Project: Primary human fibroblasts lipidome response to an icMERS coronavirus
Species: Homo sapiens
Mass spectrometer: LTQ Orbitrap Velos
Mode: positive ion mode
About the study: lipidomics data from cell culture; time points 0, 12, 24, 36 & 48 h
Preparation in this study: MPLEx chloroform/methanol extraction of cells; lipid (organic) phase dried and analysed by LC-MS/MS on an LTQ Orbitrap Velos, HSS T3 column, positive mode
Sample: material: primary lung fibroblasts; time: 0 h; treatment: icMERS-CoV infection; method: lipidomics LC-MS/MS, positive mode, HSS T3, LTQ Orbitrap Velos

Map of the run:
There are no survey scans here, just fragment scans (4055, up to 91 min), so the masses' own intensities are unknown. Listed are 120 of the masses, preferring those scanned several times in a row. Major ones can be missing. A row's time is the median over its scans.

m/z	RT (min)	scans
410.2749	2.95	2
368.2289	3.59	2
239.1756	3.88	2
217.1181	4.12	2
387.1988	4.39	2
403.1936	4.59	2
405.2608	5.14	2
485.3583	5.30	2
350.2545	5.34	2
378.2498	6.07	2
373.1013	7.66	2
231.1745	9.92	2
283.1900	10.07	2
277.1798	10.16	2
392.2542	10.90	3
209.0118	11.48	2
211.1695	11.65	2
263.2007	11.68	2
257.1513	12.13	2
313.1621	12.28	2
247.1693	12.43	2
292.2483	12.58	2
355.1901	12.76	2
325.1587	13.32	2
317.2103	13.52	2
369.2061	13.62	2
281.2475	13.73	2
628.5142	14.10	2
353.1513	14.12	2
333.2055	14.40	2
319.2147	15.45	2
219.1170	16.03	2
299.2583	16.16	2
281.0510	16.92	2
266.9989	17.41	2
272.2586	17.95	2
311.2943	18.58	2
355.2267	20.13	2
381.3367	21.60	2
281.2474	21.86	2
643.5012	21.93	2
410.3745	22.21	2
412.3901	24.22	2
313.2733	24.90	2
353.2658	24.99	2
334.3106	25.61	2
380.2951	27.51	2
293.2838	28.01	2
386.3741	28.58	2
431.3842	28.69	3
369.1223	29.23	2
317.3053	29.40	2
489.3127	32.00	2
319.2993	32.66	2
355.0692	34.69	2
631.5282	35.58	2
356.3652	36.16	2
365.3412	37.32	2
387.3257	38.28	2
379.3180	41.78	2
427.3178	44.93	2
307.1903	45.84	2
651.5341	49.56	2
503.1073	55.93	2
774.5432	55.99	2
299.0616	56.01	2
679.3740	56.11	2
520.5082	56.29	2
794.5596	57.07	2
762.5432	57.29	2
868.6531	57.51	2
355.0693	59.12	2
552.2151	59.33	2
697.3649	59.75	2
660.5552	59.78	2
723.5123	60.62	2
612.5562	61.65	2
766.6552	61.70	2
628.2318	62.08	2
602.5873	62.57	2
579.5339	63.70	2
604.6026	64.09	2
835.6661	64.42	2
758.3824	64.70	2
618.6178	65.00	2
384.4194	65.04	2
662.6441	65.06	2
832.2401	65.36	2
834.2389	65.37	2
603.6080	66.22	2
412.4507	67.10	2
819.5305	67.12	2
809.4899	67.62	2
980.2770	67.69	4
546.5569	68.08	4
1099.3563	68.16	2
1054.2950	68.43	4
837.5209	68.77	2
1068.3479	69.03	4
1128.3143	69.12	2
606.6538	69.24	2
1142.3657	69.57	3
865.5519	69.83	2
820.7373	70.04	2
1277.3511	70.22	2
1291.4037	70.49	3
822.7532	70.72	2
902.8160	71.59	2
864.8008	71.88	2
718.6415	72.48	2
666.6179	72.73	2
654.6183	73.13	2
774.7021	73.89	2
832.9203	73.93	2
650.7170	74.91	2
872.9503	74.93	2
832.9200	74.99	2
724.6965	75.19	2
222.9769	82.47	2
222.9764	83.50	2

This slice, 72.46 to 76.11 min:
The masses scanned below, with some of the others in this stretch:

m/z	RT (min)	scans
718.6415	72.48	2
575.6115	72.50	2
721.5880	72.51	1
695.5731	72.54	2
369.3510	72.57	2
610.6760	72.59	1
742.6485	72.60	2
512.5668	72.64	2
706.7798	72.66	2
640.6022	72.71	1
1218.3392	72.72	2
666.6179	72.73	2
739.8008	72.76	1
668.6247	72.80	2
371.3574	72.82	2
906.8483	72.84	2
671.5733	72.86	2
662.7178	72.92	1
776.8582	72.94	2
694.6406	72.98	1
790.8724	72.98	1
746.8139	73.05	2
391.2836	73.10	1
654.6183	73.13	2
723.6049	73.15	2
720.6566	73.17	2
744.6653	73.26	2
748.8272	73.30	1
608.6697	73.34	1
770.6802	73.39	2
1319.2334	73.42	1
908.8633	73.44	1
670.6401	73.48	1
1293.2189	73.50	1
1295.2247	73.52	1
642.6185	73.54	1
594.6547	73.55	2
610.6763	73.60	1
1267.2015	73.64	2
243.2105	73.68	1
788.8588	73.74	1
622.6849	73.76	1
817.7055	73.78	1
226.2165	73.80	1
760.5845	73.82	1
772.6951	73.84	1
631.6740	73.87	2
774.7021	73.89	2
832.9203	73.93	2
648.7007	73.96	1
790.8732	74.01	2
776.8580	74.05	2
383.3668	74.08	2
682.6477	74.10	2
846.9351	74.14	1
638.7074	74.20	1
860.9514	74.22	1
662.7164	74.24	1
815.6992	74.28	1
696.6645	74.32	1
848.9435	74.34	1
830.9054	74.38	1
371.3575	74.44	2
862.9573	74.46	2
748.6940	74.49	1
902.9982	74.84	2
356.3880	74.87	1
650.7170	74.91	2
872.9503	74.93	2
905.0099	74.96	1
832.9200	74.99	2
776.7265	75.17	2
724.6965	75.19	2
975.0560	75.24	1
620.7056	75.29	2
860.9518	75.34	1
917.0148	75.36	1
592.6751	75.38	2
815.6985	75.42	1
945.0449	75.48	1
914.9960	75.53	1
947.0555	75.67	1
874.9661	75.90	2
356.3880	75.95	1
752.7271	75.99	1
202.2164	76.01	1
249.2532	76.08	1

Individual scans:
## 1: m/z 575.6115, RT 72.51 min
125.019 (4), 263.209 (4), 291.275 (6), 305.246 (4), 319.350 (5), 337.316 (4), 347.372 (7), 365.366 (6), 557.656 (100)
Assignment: The ion is C40H79O+. This scan alone may not settle the call. Some main peaks are unassigned, so the spectrum may be mixed.

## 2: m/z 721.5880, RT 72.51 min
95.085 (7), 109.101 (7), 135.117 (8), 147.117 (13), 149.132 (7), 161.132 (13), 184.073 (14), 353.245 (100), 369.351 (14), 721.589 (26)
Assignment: Tentatively the lipid CE 22:5 (C49H78O2, [M+Na]+). (p = 0.63).
Assigned peaks:
  m/z 721.589 precursor
  m/z 369.351 C27H45+
  m/z 353.245 C22H34NaO2+
  m/z 161.132 C12H17+
  m/z 149.132 C11H17+
  m/z 147.117 C11H15+
  m/z 135.117 C10H15+
  m/z 109.101 C8H13+
  m/z 95.085 C7H11+

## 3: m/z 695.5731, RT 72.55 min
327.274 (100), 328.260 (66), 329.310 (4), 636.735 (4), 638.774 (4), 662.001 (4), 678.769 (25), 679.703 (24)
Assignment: The ion is C47H76NaO2+. This scan alone may not settle the call. Some main peaks are unassigned, so the spectrum may be mixed.

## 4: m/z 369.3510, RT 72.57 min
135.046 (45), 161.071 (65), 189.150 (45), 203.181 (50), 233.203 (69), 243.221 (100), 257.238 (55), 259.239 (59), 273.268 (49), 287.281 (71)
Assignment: The ion is C27H45+. This scan alone may not settle the call. Some main peaks are unassigned, so the spectrum may be mixed.

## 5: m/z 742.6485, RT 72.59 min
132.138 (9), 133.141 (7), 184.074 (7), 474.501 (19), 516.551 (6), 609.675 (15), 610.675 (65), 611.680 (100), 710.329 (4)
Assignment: Best ion formula, uncertain: C51H84NO2+. This scan alone may not settle the call.

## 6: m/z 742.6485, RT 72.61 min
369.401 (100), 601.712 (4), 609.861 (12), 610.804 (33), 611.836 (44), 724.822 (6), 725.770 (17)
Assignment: Best ion formula, uncertain: C51H84NO2+. This scan alone may not settle the call. Some main peaks are unassigned, so the spectrum may be mixed.

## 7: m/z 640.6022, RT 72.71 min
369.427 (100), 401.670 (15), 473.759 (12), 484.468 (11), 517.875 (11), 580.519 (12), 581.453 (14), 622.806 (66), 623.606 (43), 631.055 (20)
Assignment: Best ion formula, uncertain: C43H78NO2+. This scan alone may not settle the call.

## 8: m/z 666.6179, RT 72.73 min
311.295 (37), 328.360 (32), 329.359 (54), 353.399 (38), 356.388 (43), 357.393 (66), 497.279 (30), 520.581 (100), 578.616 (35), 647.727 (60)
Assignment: Best ion formula, uncertain: C45H80NO2+.

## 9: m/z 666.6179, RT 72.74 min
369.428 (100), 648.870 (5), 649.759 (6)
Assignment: Best ion formula, uncertain: C45H80NO2+. This scan alone may not settle the call.

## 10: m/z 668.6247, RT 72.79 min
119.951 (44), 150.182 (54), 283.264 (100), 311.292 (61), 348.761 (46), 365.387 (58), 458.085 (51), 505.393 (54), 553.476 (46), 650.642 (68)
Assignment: Best ion formula, uncertain: C45H80NO2+. What was isolated is the M+2 isotope of that ion.

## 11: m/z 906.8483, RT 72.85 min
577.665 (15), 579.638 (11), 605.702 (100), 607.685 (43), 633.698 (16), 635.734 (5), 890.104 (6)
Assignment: Best ion formula, uncertain: C57H112NO6+. This scan alone may not settle the call.

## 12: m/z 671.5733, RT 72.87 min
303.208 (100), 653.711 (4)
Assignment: Tentatively the lipid CE 18:2 (C45H76O2, [M+Na]+). This scan alone may not settle the call. (p = 0.54)

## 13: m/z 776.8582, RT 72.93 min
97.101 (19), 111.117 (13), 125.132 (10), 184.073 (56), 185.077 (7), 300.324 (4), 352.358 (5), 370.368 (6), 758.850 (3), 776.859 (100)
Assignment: Low-mass fragments fit 125.132 C9H17+, 111.117 C8H15+, 97.101 C7H13+.

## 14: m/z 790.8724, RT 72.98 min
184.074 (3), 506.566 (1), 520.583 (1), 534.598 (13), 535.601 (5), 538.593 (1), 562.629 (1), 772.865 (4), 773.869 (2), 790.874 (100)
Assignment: [M+H]+ of C54H111NO; a weak lead is N,N-dioctadecyloctadecan-1-amine oxide, CCCCCCCCCCCCCCCCCC[N+]([O-])(CCCCCCCCCCCCCCCCCC)CCCCCCCCCCCCCCCCCC or something close to it. (p = 0.60).
Assigned peaks:
  m/z 790.874 precursor
  m/z 772.865 C54H110N+ (loss of H2O)
  m/z 562.629 C39H80N+
  m/z 538.593 C36H76NO+
  m/z 534.598 C37H76N+
  m/z 520.583 C36H74N+
  m/z 506.566 C35H72N+

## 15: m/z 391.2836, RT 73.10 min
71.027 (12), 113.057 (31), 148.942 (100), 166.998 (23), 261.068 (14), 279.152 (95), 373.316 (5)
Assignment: Best ion formula, uncertain: C24H39O4+. This scan alone may not settle the call. Some main peaks are unassigned, so the spectrum may be mixed.

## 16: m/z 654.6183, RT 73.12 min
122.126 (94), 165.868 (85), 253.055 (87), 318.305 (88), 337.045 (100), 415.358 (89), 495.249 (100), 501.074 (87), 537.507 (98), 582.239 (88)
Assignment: Best ion formula, uncertain: C44H80NO2+. This scan alone may not settle the call.

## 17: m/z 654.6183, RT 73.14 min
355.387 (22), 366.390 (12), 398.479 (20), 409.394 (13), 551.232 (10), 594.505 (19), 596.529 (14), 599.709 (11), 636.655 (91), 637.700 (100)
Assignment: Best ion formula, uncertain: C44H80NO2+. This scan alone may not settle the call.

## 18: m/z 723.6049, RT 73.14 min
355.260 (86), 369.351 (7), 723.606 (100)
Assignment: Tentatively the lipid CE 22:4 (C49H80O2, [M+Na]+). This scan alone may not settle the call. (p = 0.62).
Assigned peaks:
  m/z 723.606 precursor
  m/z 369.351 C27H45+
  m/z 355.260 C22H36NaO2+

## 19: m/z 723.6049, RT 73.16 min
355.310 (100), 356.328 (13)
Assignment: Best ion formula, uncertain: C49H80NaO2+. This scan alone may not settle the call. Some main peaks are unassigned, so the spectrum may be mixed.

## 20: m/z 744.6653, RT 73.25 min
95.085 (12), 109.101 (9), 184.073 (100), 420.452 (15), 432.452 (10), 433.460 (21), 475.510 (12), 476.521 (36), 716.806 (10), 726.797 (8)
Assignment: Low-mass fragments fit 109.101 C8H13+, 95.085 C7H11+.

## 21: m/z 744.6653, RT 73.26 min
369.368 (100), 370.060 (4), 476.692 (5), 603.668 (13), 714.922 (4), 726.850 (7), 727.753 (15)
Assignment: Best ion formula, uncertain: C51H86NO2+. Some main peaks are unassigned, so the spectrum may be mixed.

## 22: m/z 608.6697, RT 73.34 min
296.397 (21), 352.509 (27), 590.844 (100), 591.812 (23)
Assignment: Best ion formula, uncertain: C41H86NO+. This scan alone may not settle the call.

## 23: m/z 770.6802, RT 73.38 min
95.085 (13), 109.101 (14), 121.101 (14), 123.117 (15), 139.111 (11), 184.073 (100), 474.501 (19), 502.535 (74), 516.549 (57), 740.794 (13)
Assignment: Low-mass fragments fit 123.117 C9H15+, 121.101 C9H13+, 109.101 C8H13+, 95.085 C7H11+.

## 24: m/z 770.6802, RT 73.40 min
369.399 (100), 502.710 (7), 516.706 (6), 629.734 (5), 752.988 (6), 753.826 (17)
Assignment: Best ion formula, uncertain: C53H88NO2+. This scan alone may not settle the call.

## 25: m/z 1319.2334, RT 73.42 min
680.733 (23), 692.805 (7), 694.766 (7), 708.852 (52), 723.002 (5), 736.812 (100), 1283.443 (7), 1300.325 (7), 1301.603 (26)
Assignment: The ion is C90H160NO4+. Another ion of the same compound would help confirm this. Some main peaks are unassigned, so the spectrum may be mixed.

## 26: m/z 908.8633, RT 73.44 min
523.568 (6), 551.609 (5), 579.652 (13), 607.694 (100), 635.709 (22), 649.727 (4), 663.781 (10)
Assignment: Best ion formula, uncertain: C57H114NO6+.

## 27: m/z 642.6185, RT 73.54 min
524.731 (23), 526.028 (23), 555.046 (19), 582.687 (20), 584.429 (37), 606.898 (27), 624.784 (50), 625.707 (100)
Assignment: Best ion formula, uncertain: C43H80NO2+.

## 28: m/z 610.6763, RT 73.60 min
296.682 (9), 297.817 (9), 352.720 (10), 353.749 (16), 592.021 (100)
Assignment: Best ion formula, uncertain: C41H86NO+. What was isolated is the M+2 isotope of that ion.

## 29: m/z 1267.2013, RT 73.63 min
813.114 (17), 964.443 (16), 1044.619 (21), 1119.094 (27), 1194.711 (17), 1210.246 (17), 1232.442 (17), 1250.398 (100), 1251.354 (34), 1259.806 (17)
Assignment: Best ion formula, uncertain: C86H156NO4+. Another ion of the same compound would help confirm this. Some main peaks are unassigned, so the spectrum may be mixed.

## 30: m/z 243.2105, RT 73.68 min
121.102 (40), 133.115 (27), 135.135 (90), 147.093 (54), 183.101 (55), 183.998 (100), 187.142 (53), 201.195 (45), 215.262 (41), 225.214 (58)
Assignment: The ion is C18H27+. This scan alone may not settle the call. Some main peaks are unassigned, so the spectrum may be mixed.

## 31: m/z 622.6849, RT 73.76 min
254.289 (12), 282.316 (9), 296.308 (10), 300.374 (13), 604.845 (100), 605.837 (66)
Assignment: Best ion formula, uncertain: C42H88NO+. This scan alone may not settle the call.

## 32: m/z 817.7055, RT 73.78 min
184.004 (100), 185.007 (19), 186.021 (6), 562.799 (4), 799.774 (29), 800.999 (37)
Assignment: Best ion formula, uncertain: C47H96N2O6P+. What was isolated is the M+2 isotope of that ion.

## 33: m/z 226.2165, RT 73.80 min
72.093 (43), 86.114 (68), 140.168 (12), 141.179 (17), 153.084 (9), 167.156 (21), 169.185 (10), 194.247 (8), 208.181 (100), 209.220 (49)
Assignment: Best ion formula, uncertain: C14H28NO+. This scan alone may not settle the call. Some main peaks are unassigned, so the spectrum may be mixed.

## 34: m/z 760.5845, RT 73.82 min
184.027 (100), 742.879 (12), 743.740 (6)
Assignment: Best ion formula, uncertain: C42H83NO8P+. This scan alone may not settle the call.

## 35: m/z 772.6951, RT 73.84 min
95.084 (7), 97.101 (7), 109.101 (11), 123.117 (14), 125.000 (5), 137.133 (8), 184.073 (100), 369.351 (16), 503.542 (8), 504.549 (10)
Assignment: Low-mass fragments fit 137.133 C10H17+, 123.117 C9H15+, 109.101 C8H13+, 97.101 C7H13+.

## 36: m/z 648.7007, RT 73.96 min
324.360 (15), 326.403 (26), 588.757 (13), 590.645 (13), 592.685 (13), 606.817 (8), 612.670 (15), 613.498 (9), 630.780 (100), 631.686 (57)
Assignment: Reads as inorganic or metal-containing ion. (p = 0.65)

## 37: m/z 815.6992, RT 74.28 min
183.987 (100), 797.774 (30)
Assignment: The ion is C47H96N2O6P+.

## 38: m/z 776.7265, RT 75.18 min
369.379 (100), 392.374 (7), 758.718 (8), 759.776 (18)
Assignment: Best ion formula, uncertain: C53H94NO2+. Some main peaks are unassigned, so the spectrum may be mixed.

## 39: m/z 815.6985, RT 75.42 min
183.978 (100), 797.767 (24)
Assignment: Best ion formula, uncertain: C47H96N2O6P+.

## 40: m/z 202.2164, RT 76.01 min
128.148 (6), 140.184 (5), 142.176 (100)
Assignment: Best ion formula, uncertain: C12H28NO+. Some main peaks are unassigned, so the spectrum may be mixed.

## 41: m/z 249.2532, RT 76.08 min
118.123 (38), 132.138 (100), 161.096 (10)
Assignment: Low-mass fragments fit 132.138 C7H18NO+, 118.123 C6H16NO+.

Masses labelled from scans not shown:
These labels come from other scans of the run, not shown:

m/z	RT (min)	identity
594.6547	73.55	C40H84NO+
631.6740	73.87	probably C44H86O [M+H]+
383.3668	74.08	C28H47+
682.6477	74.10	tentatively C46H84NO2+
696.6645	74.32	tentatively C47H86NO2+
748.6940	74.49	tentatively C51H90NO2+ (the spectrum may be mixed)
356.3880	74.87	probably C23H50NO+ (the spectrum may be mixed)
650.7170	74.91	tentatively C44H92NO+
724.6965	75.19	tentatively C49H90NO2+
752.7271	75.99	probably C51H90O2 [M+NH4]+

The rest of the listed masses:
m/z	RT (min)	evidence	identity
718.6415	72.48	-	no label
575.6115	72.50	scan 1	probably C40H79O+ (the spectrum may be mixed)
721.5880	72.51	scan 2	tentatively CE 22:5, C49H78O2 [M+Na]+
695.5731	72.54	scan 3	probably C47H76NaO2+ (the spectrum may be mixed)
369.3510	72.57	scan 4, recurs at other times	probably C27H45+ (the spectrum may be mixed) (perhaps background, or a peak's tail)
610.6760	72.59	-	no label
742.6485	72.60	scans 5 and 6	tentatively C51H84NO2+
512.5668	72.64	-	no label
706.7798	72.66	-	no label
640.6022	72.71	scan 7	tentatively C43H78NO2+
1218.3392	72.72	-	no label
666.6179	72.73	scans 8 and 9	tentatively C45H80NO2+
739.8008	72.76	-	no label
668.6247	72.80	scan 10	perhaps an isotope peak of C45H80NO2+
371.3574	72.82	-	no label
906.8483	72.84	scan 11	tentatively C57H112NO6+
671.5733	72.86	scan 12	tentatively CE 18:2, C45H76O2 [M+Na]+
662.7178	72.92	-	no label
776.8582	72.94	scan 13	no label
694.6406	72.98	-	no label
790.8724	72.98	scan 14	tentatively N,N-dioctadecyloctadecan-1-amine oxide or an isomer, C54H111NO [M+H]+, usually a lab contaminant
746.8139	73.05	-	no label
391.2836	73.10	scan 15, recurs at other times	tentatively C24H39O4+ (the spectrum may be mixed) (perhaps background, or a peak's tail)
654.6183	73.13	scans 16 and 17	tentatively C44H80NO2+
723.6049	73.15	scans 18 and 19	tentatively CE 22:4, C49H80O2 [M+Na]+
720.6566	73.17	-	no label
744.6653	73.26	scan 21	tentatively C51H86NO2+ (the spectrum may be mixed)
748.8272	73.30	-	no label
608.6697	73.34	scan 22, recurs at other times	tentatively C41H86NO+ (perhaps background, or a peak's tail)
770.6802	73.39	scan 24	tentatively C53H88NO2+
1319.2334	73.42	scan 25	probably C90H160NO4+ (the spectrum may be mixed)
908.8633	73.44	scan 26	tentatively C57H114NO6+
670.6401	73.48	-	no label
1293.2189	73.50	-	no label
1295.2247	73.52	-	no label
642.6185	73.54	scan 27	tentatively C43H80NO2+
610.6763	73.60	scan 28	perhaps an isotope peak of C41H86NO+
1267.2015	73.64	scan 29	tentatively C86H156NO4+ (the spectrum may be mixed)
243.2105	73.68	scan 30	probably C18H27+ (the spectrum may be mixed)
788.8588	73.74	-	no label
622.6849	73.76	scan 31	tentatively C42H88NO+
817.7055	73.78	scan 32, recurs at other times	perhaps an isotope peak of C47H96N2O6P+ (perhaps background, or a peak's tail)
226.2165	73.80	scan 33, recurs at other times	tentatively C14H28NO+ (the spectrum may be mixed) (perhaps background, or a peak's tail)
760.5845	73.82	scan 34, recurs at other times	tentatively C42H83NO8P+ (perhaps background, or a peak's tail)
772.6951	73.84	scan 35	no label
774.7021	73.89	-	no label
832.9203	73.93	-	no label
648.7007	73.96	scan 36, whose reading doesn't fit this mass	no label
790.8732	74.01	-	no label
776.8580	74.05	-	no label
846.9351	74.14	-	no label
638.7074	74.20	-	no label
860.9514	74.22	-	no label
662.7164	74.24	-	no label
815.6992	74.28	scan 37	probably C47H96N2O6P+
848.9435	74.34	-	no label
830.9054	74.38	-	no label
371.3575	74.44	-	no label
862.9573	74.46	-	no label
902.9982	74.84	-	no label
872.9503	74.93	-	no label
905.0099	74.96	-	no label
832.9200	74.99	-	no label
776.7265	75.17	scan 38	tentatively C53H94NO2+ (the spectrum may be mixed)
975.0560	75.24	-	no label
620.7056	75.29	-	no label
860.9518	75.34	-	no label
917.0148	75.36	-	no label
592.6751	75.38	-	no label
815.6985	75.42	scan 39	tentatively C47H96N2O6P+
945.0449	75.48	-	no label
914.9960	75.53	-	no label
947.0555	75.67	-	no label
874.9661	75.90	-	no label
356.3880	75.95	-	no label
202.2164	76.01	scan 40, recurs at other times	tentatively C12H28NO+ (the spectrum may be mixed) (perhaps background, or a peak's tail)
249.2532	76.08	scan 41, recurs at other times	no label (perhaps background, or a peak's tail)